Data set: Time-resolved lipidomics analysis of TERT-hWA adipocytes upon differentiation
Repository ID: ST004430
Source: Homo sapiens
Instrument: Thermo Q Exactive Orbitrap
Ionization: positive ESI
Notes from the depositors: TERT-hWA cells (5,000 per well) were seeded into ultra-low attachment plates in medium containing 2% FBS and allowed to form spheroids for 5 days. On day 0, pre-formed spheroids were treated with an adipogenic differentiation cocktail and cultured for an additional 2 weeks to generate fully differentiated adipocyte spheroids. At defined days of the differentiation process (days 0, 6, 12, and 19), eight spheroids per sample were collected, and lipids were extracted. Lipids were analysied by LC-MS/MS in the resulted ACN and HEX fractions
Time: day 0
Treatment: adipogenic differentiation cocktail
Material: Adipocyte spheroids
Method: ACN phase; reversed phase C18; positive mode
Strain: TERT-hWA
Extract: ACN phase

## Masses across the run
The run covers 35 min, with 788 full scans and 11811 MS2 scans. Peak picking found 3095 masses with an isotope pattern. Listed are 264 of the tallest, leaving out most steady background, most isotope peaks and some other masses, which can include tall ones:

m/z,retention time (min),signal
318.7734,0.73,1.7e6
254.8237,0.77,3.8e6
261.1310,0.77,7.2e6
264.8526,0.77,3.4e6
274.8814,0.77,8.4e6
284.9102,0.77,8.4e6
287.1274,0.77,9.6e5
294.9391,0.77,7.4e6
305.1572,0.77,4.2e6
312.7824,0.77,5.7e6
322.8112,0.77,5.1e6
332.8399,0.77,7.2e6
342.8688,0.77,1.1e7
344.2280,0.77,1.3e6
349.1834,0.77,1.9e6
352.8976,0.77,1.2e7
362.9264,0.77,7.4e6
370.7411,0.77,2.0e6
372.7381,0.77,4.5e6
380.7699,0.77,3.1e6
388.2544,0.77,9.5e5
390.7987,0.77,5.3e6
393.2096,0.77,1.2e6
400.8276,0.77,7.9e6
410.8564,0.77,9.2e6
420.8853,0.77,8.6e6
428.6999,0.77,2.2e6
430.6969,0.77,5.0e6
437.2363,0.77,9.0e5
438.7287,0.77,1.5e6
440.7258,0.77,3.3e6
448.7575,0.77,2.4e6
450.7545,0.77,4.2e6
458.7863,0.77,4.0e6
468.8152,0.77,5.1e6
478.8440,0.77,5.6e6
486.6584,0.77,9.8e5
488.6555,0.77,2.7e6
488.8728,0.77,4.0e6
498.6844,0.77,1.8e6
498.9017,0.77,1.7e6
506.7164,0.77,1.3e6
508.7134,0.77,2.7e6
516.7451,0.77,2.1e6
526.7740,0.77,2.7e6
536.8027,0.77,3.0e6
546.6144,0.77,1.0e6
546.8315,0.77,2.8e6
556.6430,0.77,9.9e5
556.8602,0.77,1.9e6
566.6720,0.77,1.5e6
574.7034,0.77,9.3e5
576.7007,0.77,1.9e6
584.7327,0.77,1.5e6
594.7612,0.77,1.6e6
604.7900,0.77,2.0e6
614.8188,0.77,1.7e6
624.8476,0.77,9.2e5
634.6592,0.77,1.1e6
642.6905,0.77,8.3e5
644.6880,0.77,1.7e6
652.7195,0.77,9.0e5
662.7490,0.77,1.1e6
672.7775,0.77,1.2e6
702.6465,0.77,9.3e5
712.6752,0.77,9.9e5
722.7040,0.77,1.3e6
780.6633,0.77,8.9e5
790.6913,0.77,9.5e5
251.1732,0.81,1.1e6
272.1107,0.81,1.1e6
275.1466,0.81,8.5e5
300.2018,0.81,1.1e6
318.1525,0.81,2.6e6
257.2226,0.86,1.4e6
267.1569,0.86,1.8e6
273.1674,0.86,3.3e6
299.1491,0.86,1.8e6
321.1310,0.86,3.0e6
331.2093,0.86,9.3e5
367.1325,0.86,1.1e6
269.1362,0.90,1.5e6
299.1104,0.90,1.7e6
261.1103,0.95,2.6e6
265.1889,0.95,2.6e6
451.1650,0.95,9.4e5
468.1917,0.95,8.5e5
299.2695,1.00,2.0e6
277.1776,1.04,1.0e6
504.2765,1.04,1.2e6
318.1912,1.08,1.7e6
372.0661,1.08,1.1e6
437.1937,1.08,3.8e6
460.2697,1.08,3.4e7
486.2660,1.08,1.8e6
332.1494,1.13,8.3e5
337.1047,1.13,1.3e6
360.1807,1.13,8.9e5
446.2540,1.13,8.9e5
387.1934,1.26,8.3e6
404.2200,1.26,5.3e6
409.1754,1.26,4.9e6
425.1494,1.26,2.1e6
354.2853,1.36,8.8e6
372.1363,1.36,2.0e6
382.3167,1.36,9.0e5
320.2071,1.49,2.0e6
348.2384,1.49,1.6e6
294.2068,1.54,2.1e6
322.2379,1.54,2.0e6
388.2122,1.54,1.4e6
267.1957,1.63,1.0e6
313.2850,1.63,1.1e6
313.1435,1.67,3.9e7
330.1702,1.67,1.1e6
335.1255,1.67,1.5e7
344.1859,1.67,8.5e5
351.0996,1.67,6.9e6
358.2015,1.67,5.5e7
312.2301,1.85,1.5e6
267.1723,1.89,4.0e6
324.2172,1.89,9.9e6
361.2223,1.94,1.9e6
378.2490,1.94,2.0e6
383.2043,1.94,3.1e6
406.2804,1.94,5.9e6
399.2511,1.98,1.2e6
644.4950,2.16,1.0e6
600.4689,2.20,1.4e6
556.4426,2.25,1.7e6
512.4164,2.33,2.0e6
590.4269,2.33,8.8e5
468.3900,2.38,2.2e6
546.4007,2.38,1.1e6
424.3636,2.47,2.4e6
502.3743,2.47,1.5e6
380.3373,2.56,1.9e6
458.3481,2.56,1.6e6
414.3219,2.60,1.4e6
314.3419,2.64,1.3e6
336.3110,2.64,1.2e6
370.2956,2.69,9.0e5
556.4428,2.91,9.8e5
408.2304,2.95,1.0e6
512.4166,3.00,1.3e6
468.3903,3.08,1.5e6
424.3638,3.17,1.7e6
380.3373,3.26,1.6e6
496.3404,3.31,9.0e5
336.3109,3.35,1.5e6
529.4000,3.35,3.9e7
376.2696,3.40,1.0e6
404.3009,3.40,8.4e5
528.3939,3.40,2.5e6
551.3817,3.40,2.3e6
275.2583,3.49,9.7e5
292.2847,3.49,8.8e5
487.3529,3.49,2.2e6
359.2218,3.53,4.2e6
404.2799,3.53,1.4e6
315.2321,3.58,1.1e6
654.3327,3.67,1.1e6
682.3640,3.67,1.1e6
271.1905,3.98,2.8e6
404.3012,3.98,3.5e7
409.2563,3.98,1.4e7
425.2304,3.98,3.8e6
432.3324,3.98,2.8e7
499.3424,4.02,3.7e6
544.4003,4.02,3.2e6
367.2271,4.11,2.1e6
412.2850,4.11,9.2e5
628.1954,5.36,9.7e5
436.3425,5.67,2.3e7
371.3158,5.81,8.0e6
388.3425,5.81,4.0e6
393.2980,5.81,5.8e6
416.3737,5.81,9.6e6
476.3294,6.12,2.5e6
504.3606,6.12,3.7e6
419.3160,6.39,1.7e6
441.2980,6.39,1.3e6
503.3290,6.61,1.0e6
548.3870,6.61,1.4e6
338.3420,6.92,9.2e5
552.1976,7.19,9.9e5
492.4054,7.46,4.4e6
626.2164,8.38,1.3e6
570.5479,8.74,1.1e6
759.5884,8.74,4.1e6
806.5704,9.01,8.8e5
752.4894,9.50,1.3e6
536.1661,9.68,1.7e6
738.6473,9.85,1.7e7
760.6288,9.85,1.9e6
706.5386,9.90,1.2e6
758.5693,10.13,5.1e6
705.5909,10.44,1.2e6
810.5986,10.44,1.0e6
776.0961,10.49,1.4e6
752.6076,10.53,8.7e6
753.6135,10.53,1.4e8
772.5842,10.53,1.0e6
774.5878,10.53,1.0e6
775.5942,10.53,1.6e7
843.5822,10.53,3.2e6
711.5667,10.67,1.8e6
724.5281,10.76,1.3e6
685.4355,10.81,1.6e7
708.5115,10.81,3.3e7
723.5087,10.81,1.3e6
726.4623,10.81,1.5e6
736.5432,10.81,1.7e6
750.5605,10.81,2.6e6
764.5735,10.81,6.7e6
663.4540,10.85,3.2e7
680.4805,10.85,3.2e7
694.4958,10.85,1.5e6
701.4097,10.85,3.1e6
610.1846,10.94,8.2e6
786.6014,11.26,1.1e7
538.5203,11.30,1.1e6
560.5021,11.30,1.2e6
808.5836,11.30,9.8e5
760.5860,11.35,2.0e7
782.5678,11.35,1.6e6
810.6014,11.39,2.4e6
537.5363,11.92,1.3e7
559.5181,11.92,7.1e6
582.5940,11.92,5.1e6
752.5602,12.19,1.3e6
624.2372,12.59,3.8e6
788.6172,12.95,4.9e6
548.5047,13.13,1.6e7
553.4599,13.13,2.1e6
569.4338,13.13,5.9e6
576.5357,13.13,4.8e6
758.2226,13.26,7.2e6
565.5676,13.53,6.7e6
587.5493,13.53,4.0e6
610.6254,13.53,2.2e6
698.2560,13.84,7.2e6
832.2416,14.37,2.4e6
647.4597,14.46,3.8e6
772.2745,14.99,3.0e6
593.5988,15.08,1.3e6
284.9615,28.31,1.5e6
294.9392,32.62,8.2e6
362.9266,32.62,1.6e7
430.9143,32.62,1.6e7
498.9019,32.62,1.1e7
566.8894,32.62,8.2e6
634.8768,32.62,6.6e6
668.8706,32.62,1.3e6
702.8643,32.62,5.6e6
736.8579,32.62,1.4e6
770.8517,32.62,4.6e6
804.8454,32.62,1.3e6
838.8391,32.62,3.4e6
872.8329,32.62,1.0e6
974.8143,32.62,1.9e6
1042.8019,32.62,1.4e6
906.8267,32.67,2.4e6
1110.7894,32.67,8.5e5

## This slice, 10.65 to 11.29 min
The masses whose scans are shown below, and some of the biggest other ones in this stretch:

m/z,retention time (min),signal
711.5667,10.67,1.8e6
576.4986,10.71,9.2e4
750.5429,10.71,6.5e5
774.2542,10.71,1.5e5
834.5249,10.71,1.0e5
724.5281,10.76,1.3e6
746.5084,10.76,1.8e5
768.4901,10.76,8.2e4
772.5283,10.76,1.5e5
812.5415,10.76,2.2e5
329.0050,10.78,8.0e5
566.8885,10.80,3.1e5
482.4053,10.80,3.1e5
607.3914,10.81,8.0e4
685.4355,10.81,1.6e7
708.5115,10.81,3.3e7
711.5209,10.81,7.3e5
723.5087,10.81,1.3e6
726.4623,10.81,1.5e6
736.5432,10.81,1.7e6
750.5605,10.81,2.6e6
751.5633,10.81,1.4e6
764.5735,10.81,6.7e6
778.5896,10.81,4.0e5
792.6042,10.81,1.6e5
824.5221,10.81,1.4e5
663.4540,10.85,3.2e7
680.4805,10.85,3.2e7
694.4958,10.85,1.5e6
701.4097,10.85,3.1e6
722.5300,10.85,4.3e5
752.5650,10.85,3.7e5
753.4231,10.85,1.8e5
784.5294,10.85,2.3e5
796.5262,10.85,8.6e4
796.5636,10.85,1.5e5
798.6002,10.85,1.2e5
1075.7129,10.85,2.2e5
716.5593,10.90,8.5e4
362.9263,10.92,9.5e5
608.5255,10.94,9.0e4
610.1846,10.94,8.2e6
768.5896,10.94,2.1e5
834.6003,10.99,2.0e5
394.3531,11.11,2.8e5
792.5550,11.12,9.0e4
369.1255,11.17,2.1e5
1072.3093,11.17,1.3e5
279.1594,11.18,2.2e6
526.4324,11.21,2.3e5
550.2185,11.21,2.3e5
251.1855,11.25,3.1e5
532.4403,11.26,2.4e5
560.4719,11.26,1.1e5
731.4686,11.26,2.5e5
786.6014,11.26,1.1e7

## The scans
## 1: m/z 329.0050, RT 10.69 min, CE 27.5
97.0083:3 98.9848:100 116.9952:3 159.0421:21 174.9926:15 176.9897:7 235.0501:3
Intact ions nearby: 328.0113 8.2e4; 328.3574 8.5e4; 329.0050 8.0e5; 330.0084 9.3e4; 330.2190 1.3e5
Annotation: Tentative composition C9H19Cl3O4P+. The selected precursor is its M+2 isotope peak.

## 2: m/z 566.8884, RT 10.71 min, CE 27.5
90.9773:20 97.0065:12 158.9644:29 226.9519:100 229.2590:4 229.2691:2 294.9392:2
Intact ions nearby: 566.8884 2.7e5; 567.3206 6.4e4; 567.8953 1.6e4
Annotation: Reads as salt cluster ion.

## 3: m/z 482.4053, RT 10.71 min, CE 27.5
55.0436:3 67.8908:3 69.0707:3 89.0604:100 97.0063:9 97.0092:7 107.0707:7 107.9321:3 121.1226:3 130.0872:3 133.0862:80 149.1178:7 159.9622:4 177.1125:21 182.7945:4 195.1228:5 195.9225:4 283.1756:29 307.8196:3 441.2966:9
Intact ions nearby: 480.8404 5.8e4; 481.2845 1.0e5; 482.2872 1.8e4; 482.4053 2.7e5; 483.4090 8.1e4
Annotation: C25H56NO7+; most likely C25H52O7 as [M+NH4]+. No structure assigned. Likely class: Organooxygen compounds.
Assigned peaks:
107.0707 C4H11O3+
149.1178 C7H17O3+
195.1228 C8H19O5+
283.1756 C12H27O7+
Structure candidates for C25H52O7 [M+NH4]+, most likely first:
CCCCCCCCCCCCCOCCOCCOCCOCCOCCOCCO: 27%
CCCCCCCCCCCC(C)OCCOCCOCCOCCOCCOCCO (in silico): 8%
something else: 65%

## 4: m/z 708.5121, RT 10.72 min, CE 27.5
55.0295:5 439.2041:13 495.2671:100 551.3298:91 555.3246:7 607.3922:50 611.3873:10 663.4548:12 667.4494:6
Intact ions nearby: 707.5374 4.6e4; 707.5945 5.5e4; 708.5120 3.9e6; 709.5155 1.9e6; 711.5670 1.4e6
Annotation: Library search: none. No formula scored well. Neutral losses: C2H7N to 663.4548. By mass alone: 55.0295 C2H3N2+.

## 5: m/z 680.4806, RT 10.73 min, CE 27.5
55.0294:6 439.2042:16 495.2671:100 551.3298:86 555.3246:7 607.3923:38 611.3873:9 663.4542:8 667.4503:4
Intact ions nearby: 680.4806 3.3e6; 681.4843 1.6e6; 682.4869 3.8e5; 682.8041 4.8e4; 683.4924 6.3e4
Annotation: [M+NH4]+ of C42H63O4P; best candidate, uncertain: Tris(2,4-di-tert-butylphenyl)phosphate, CC(C)(C)c1ccc(OP(=O)(Oc2ccc(C(C)(C)C)cc2C(C)(C)C)Oc2ccc(C(C)(C)C)cc2C(C)(C)C)c(C(C)(C)C)c1. Likely class: Organic phosphoric acids and derivatives.
Assigned peaks:
439.2042 C26H32O4P+
495.2671 C30H40O4P+
551.3298 C34H48O4P+
607.3923 C38H56O4P+
663.4542 C42H64O4P+
Structure candidates for C42H63O4P [M+NH4]+, most likely first:
Tris(2,4-di-tert-butylphenyl)phosphate, CC(C)(C)c1ccc(OP(=O)(Oc2ccc(C(C)(C)C)cc2C(C)(C)C)Oc2ccc(C(C)(C)C)cc2C(C)(C)C)c(C(C)(C)C)c1: 64%
something else: 36%

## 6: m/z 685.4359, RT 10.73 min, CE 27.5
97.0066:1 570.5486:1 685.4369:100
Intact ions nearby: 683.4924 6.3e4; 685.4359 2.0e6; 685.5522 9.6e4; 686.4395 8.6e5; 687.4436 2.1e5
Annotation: Elutes with scan 5, and together they fit one molecule, C42H63O4P, as [M+NH4]+ there and [M+Na]+ here. That would make the ion C42H63NaO4P+.

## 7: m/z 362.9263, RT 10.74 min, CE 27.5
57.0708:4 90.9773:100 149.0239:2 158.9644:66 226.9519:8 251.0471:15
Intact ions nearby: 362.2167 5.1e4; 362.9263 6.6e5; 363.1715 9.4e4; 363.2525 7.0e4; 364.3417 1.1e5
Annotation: Reads as salt cluster ion.

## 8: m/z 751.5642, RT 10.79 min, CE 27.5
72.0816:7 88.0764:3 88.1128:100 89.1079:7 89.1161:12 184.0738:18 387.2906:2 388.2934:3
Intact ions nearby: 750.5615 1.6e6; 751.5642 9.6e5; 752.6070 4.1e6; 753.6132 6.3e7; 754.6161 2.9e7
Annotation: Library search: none. No formula scored well. By mass alone: 89.1079 C4H13N2+, 88.1128 C5H14N+.

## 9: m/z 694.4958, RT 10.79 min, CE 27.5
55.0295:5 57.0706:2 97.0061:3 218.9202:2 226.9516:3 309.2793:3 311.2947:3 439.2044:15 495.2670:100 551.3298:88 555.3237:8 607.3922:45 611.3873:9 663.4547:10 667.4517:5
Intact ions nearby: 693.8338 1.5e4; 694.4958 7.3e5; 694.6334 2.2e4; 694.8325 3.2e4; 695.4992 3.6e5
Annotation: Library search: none. No formula scored well. Neutral losses: CH5N to 663.4547. By mass alone: 55.0295 C2H3N2+.

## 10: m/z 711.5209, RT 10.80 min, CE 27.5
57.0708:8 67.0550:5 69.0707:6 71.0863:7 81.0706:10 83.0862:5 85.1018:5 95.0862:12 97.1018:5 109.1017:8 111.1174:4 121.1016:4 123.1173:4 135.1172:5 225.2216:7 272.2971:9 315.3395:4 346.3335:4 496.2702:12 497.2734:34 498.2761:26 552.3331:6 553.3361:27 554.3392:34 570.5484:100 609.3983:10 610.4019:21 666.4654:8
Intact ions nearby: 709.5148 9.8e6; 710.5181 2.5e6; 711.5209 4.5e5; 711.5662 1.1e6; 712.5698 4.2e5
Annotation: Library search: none. No formula scored well. By mass alone: 135.1172 C10H15+, 109.1017 C8H13+, 97.1018 C7H13+, 95.0862 C7H11+, 85.1018 C6H13+. The spectrum may be mixed.

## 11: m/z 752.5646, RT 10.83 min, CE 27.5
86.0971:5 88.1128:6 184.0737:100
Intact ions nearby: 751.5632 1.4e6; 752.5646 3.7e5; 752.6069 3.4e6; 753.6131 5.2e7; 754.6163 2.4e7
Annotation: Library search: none. Ranked ion formulas (unconfirmed): C41H79NNaO9+ 0.14. By mass alone: 88.1128 C5H14N+. The spectrum may be mixed.

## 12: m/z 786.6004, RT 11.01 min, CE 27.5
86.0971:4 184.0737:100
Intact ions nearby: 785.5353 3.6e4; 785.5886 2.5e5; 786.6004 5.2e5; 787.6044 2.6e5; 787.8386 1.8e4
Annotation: Fragments are those of a phosphatidylcholine. Mass fits PC 36:2, C44H84NO8P, as [M+H]+. Only the total of carbons and double bonds is known.
Assigned peaks:
86.0971 C5H12N+
184.0737 C5H15NO4P+

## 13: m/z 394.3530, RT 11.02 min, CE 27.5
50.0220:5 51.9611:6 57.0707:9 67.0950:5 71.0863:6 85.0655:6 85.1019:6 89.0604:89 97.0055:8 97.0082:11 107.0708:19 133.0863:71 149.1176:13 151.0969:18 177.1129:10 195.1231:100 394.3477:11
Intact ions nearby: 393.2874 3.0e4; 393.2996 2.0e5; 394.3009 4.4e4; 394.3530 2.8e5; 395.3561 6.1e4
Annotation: C21H48NO5+; most likely C21H44O5 as [M+NH4]+. No structure assigned. Likely class: Organooxygen compounds.
Assigned peaks:
57.0707 C4H9+
71.0863 C5H11+
85.0655 C5H9O+
85.1019 C6H13+
107.0708 C4H11O3+
149.1176 C7H17O3+
151.0969 C6H15O4+
195.1231 C8H19O5+
Structure candidates for C21H44O5 [M+NH4]+, most likely first:
2-[2-[2-(2-tridecoxyethoxy)ethoxy]ethoxy]ethanol, CCCCCCCCCCCCCOCCOCCOCCOCCO: 13%
2-[2-[2-(2-tridecan-7-yloxyethoxy)ethoxy]ethoxy]ethanol, CCCCCCC(CCCCCC)OCCOCCOCCOCCO: 6%
CCCCCCCCCCCC(C)OCCOCCOCCOCCO (in silico): 4%
something else: 77%

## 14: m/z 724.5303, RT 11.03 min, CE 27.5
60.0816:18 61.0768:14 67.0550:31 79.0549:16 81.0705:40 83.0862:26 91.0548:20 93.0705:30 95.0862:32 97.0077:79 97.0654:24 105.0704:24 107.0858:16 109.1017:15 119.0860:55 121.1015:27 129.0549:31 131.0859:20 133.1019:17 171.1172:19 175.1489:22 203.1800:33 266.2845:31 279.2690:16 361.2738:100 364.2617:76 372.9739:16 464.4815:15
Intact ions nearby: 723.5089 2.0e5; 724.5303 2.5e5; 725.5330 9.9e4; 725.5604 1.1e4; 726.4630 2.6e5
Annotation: Tentative composition C41H75NO7P+. Likely class: Glycerophospholipids.
Assigned peaks:
60.0816 C3H10N+
67.0550 C5H7+
79.0549 C6H7+
81.0705 C6H9+
83.0862 C6H11+
91.0548 C7H7+
93.0705 C7H9+
95.0862 C7H11+
97.0654 C6H9O+
105.0704 C8H9+
107.0858 C8H11+
109.1017 C8H13+
119.0860 C9H11+
121.1015 C9H13+
129.0549 C6H9O3+
131.0859 C10H11+
133.1019 C10H13+
171.1172 C13H15+
175.1489 C13H19+
203.1800 C15H23+
266.2845 C18H36N+
279.2690 C19H35O+
361.2738 C23H37O3+
364.2617 C18H39NO4P+

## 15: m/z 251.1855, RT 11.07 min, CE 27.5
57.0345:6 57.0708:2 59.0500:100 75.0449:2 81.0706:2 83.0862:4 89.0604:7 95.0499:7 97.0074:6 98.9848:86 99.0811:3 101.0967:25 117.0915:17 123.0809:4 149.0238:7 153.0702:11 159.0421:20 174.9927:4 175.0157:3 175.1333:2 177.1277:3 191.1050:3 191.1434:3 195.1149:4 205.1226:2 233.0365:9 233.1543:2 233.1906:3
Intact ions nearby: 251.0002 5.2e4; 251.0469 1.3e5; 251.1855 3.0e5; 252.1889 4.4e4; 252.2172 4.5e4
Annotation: C12H27O5+; most likely C12H26O5 as [M+H]+. No structure assigned. Likely class: Organooxygen compounds.
Assigned peaks:
57.0345 C3H5O+
59.0500 C3H7O+
83.0862 C6H11+
89.0604 C4H9O2+
95.0499 C6H7O+
101.0967 C6H13O+
117.0915 C6H13O2+
123.0809 C8H11O+
Structure candidates for C12H26O5 [M+H]+, most likely first:
Tetrapropylene glycol, CC(O)COC(C)COC(C)COC(C)CO: 31%
1-[2-[2-(2-hydroxypropoxy)propoxy]propoxy]propan-2-ol, CC(O)COCC(C)OCC(C)OCC(C)O: 6%
3-[3-[3-(3-hydroxypropoxy)propoxy]propoxy]propan-1-ol, OCCCOCCCOCCCOCCCO: 5%
CC(O)COC(C)COCC(C)OCC(C)O: 3%
something else: 55%

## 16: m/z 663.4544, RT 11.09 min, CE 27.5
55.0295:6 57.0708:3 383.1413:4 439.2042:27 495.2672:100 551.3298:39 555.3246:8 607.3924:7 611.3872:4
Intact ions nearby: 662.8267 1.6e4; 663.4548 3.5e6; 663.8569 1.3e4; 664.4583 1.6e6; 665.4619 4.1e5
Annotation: This mass peaks at the same time as that of scan 5, and the two masses fit one molecule, C42H63O4P, as [M+NH4]+ there and [M+H]+ here. [M+H]+ of Tris(2,4-di-tert-butylphenyl)phosphate (C42H63O4P); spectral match. CC(C)(C)c1ccc(OP(=O)(Oc2ccc(C(C)(C)C)cc2C(C)(C)C)Oc2ccc(C(C)(C)C)cc2C(C)(C)C)c(C(C)(C)C)c1. Compound class: Organic phosphoric acids and derivatives.
Assigned peaks:
383.1413 C22H24O4P+
439.2042 C26H32O4P+
495.2672 C30H40O4P+
551.3298 C34H48O4P+
607.3924 C38H56O4P+

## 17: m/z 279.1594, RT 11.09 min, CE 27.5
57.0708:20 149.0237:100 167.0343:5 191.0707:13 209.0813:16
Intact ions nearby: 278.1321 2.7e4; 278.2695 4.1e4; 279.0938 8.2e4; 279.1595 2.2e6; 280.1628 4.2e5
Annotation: C16H23O4+; most likely C16H22O4 as [M+H]+. No structure assigned. Likely class: Benzene and substituted derivatives.
Assigned peaks:
57.0708 C4H9+
149.0237 C8H5O3+
167.0343 C8H7O4+
191.0707 C11H11O3+
209.0813 C11H13O4+
Structure candidates for C16H22O4 [M+H]+, most likely first:
2-O-pentan-2-yl 1-O-propyl benzene-1,2-dicarboxylate, CCCOC(=O)c1ccccc1C(=O)OC(C)CCC: 6%
Dibutyl phthalate, CCCCOC(=O)c1ccccc1C(=O)OCCCC: 4%
Diisobutyl phthalate, CC(C)COC(=O)c1ccccc1C(=O)OCC(C)C: 3%
something else: 87%

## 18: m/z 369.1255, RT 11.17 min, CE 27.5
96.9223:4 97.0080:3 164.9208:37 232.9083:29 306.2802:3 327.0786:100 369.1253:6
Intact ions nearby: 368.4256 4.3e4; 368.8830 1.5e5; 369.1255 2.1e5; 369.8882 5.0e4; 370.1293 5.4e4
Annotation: C21H22O4P+; most likely C21H21O4P as [M+H]+. No structure assigned. Likely class: Organic phosphoric acids and derivatives.
Assigned peaks:
327.0786 C18H16O4P+
369.1253 C21H22O4P+ precursor
Structure candidates for C21H21O4P [M+H]+, most likely first:
2-Isopropylphenyl diphenyl phosphate, CC(C)c1ccccc1OP(=O)(Oc1ccccc1)Oc1ccccc1: 24%
diphenyl (4-propan-2-ylphenyl) phosphate, CC(C)c1ccc(OP(=O)(Oc2ccccc2)Oc2ccccc2)cc1: 7%
something else: 69%

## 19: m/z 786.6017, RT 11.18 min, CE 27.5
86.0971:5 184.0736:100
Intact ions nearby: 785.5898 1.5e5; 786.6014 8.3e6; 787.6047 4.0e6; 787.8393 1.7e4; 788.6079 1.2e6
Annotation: The ion is C44H85NO8P+.
Assigned peaks:
86.0971 C5H12N+
184.0736 C5H15NO4P+

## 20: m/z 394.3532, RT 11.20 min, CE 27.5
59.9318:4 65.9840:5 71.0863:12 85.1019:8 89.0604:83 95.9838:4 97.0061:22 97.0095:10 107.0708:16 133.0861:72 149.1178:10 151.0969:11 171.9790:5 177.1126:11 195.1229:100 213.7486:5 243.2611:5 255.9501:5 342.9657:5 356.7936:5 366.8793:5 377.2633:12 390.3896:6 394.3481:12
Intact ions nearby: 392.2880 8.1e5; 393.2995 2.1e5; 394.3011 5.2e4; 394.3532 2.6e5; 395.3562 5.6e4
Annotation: C21H48NO5+; most likely C21H44O5 as [M+NH4]+. No structure assigned.
Assigned peaks:
71.0863 C5H11+
85.1019 C6H13+
107.0708 C4H11O3+
149.1178 C7H17O3+
151.0969 C6H15O4+
195.1229 C8H19O5+
Structure candidates for C21H44O5 [M+NH4]+, most likely first:
2-[2-[2-(2-tridecoxyethoxy)ethoxy]ethoxy]ethanol, CCCCCCCCCCCCCOCCOCCOCCOCCO: 13%
2-[2-[2-(2-tridecan-7-yloxyethoxy)ethoxy]ethoxy]ethanol, CCCCCCC(CCCCCC)OCCOCCOCCOCCO: 6%
CCCCCCCCCCCC(C)OCCOCCOCCOCCO (in silico): 4%
something else: 77%

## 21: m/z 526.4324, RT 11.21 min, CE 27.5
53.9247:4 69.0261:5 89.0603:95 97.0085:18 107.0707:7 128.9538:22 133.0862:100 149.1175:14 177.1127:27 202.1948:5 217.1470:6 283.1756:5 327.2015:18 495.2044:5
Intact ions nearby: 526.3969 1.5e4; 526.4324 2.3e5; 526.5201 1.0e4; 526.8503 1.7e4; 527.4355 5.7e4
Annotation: C27H60NO8+; most likely C27H56O8 as [M+NH4]+. No structure assigned. Likely class: Organooxygen compounds.
Assigned peaks:
107.0707 C4H11O3+
149.1175 C7H17O3+
283.1756 C12H27O7+
327.2015 C14H31O8+
Structure candidates for C27H56O8 [M+NH4]+, most likely first:
CCCCCCCCCCCCCOCCOCCOCCOCCOCCOCCOCCO: 27%
CC(C)CCCCCCCCCCOCCOCCOCCOCCOCCOCCOCCO: 7%
CCCCCCCCCCCC(C)OCCOCCOCCOCCOCCOCCOCCO (in silico): 4%
something else: 62%

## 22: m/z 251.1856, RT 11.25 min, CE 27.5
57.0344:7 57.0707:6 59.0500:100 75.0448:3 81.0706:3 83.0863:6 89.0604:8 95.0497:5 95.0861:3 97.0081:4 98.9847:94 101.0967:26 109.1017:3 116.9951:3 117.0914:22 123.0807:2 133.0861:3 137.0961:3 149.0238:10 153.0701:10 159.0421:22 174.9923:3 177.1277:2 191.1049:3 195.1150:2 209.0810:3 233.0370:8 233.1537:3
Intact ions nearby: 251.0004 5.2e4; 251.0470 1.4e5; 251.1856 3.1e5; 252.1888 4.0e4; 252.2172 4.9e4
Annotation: C12H27O5+; most likely C12H26O5 as [M+H]+. No structure assigned. Likely class: Organooxygen compounds.
Assigned peaks:
57.0344 C3H5O+
57.0707 C4H9+
59.0500 C3H7O+
83.0863 C6H11+
89.0604 C4H9O2+
95.0497 C6H7O+
101.0967 C6H13O+
117.0914 C6H13O2+
Structure candidates for C12H26O5 [M+H]+, most likely first:
Tetrapropylene glycol, CC(O)COC(C)COC(C)COC(C)CO: 31%
1-[2-[2-(2-hydroxypropoxy)propoxy]propoxy]propan-2-ol, CC(O)COCC(C)OCC(C)OCC(C)O: 6%
3-[3-[3-(3-hydroxypropoxy)propoxy]propoxy]propan-1-ol, OCCCOCCCOCCCOCCCO: 5%
CC(O)COC(C)COCC(C)OCC(C)O: 3%
something else: 55%

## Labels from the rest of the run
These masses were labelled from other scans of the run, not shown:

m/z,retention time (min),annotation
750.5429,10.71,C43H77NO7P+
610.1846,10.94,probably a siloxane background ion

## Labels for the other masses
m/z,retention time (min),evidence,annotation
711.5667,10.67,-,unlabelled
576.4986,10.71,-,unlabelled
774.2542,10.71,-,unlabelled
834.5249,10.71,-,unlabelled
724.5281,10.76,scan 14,"tentatively C41H75NO7P+, which with 746.5084 and 768.4901 fits [M+H]+ of C41H74NO7P"
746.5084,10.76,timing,probably [M+Na]+ of the molecule that gives 724.5281 (tentatively C41H74NO7P)
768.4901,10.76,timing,probably [M+2Na-H]+ of the molecule that gives 724.5281 (tentatively C41H74NO7P)
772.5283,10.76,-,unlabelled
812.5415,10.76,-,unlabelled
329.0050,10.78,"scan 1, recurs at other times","perhaps an isotope peak of C9H19Cl3O4P+ (perhaps background, or a peak's tail)"
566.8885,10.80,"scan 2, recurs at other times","probably a salt cluster ion (perhaps background, or a peak's tail)"
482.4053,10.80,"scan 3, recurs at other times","probably C25H52O7 [M+NH4]+ (perhaps background, or a peak's tail)"
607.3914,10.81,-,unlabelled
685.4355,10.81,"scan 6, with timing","probably [M+Na]+ of the molecule that gives 663.4540 (putatively Tris(2,4-di-tert-butylphenyl)phosphate), usually a lab contaminant"
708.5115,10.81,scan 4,unlabelled
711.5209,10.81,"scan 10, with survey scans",probably an isotope peak of 708.5115
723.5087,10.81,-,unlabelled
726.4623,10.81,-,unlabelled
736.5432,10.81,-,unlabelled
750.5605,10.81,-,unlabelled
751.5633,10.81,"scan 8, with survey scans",probably an isotope peak of 750.5605
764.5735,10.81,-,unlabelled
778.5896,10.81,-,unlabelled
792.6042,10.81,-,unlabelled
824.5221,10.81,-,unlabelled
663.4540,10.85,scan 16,"putatively Tris(2,4-di-tert-butylphenyl)phosphate, C42H63O4P [M+H]+, usually a lab contaminant"
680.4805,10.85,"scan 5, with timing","probably [M+NH4]+ of the molecule that gives 663.4540 (putatively Tris(2,4-di-tert-butylphenyl)phosphate), usually a lab contaminant"
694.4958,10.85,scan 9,unlabelled
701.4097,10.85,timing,"probably [M+K]+ of the molecule that gives 663.4540 (putatively Tris(2,4-di-tert-butylphenyl)phosphate), usually a lab contaminant"
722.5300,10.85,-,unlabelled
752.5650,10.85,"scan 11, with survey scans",probably an isotope peak of 750.5605
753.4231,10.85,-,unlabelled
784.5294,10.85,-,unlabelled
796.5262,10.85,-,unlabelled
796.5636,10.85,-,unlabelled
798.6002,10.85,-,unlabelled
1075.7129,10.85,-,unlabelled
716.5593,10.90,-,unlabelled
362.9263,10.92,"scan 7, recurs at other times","probably a salt cluster ion (perhaps background, or a peak's tail)"
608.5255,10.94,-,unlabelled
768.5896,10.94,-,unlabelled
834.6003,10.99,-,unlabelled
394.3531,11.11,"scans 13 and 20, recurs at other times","probably C21H44O5 [M+NH4]+ (perhaps background, or a peak's tail)"
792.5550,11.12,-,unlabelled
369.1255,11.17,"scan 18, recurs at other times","probably C21H21O4P [M+H]+ (perhaps background, or a peak's tail)"
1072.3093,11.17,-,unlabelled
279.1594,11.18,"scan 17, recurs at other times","probably C16H22O4 [M+H]+ (perhaps background, or a peak's tail)"
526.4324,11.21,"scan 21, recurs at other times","probably C27H56O8 [M+NH4]+ (perhaps background, or a peak's tail)"
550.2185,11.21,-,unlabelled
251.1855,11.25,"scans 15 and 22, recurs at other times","probably C12H26O5 [M+H]+ (perhaps background, or a peak's tail)"
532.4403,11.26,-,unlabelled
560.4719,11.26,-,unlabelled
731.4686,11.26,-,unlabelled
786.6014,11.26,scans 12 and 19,"PC 36:2, C44H84NO8P [M+H]+"

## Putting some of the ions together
- At 10.76 min, 3 masses probably come from one molecule, C41H74NO7P: 724.5281 [M+H]+, 746.5084 [M+Na]+ and 768.4901 [M+2Na-H]+.
- At 10.85 min, 4 masses probably come from one molecule, putatively Tris(2,4-di-tert-butylphenyl)phosphate (C42H63O4P), usually a lab contaminant: 663.4540 [M+H]+, 685.4355 [M+Na]+, 680.4805 [M+NH4]+ and 701.4097 [M+K]+.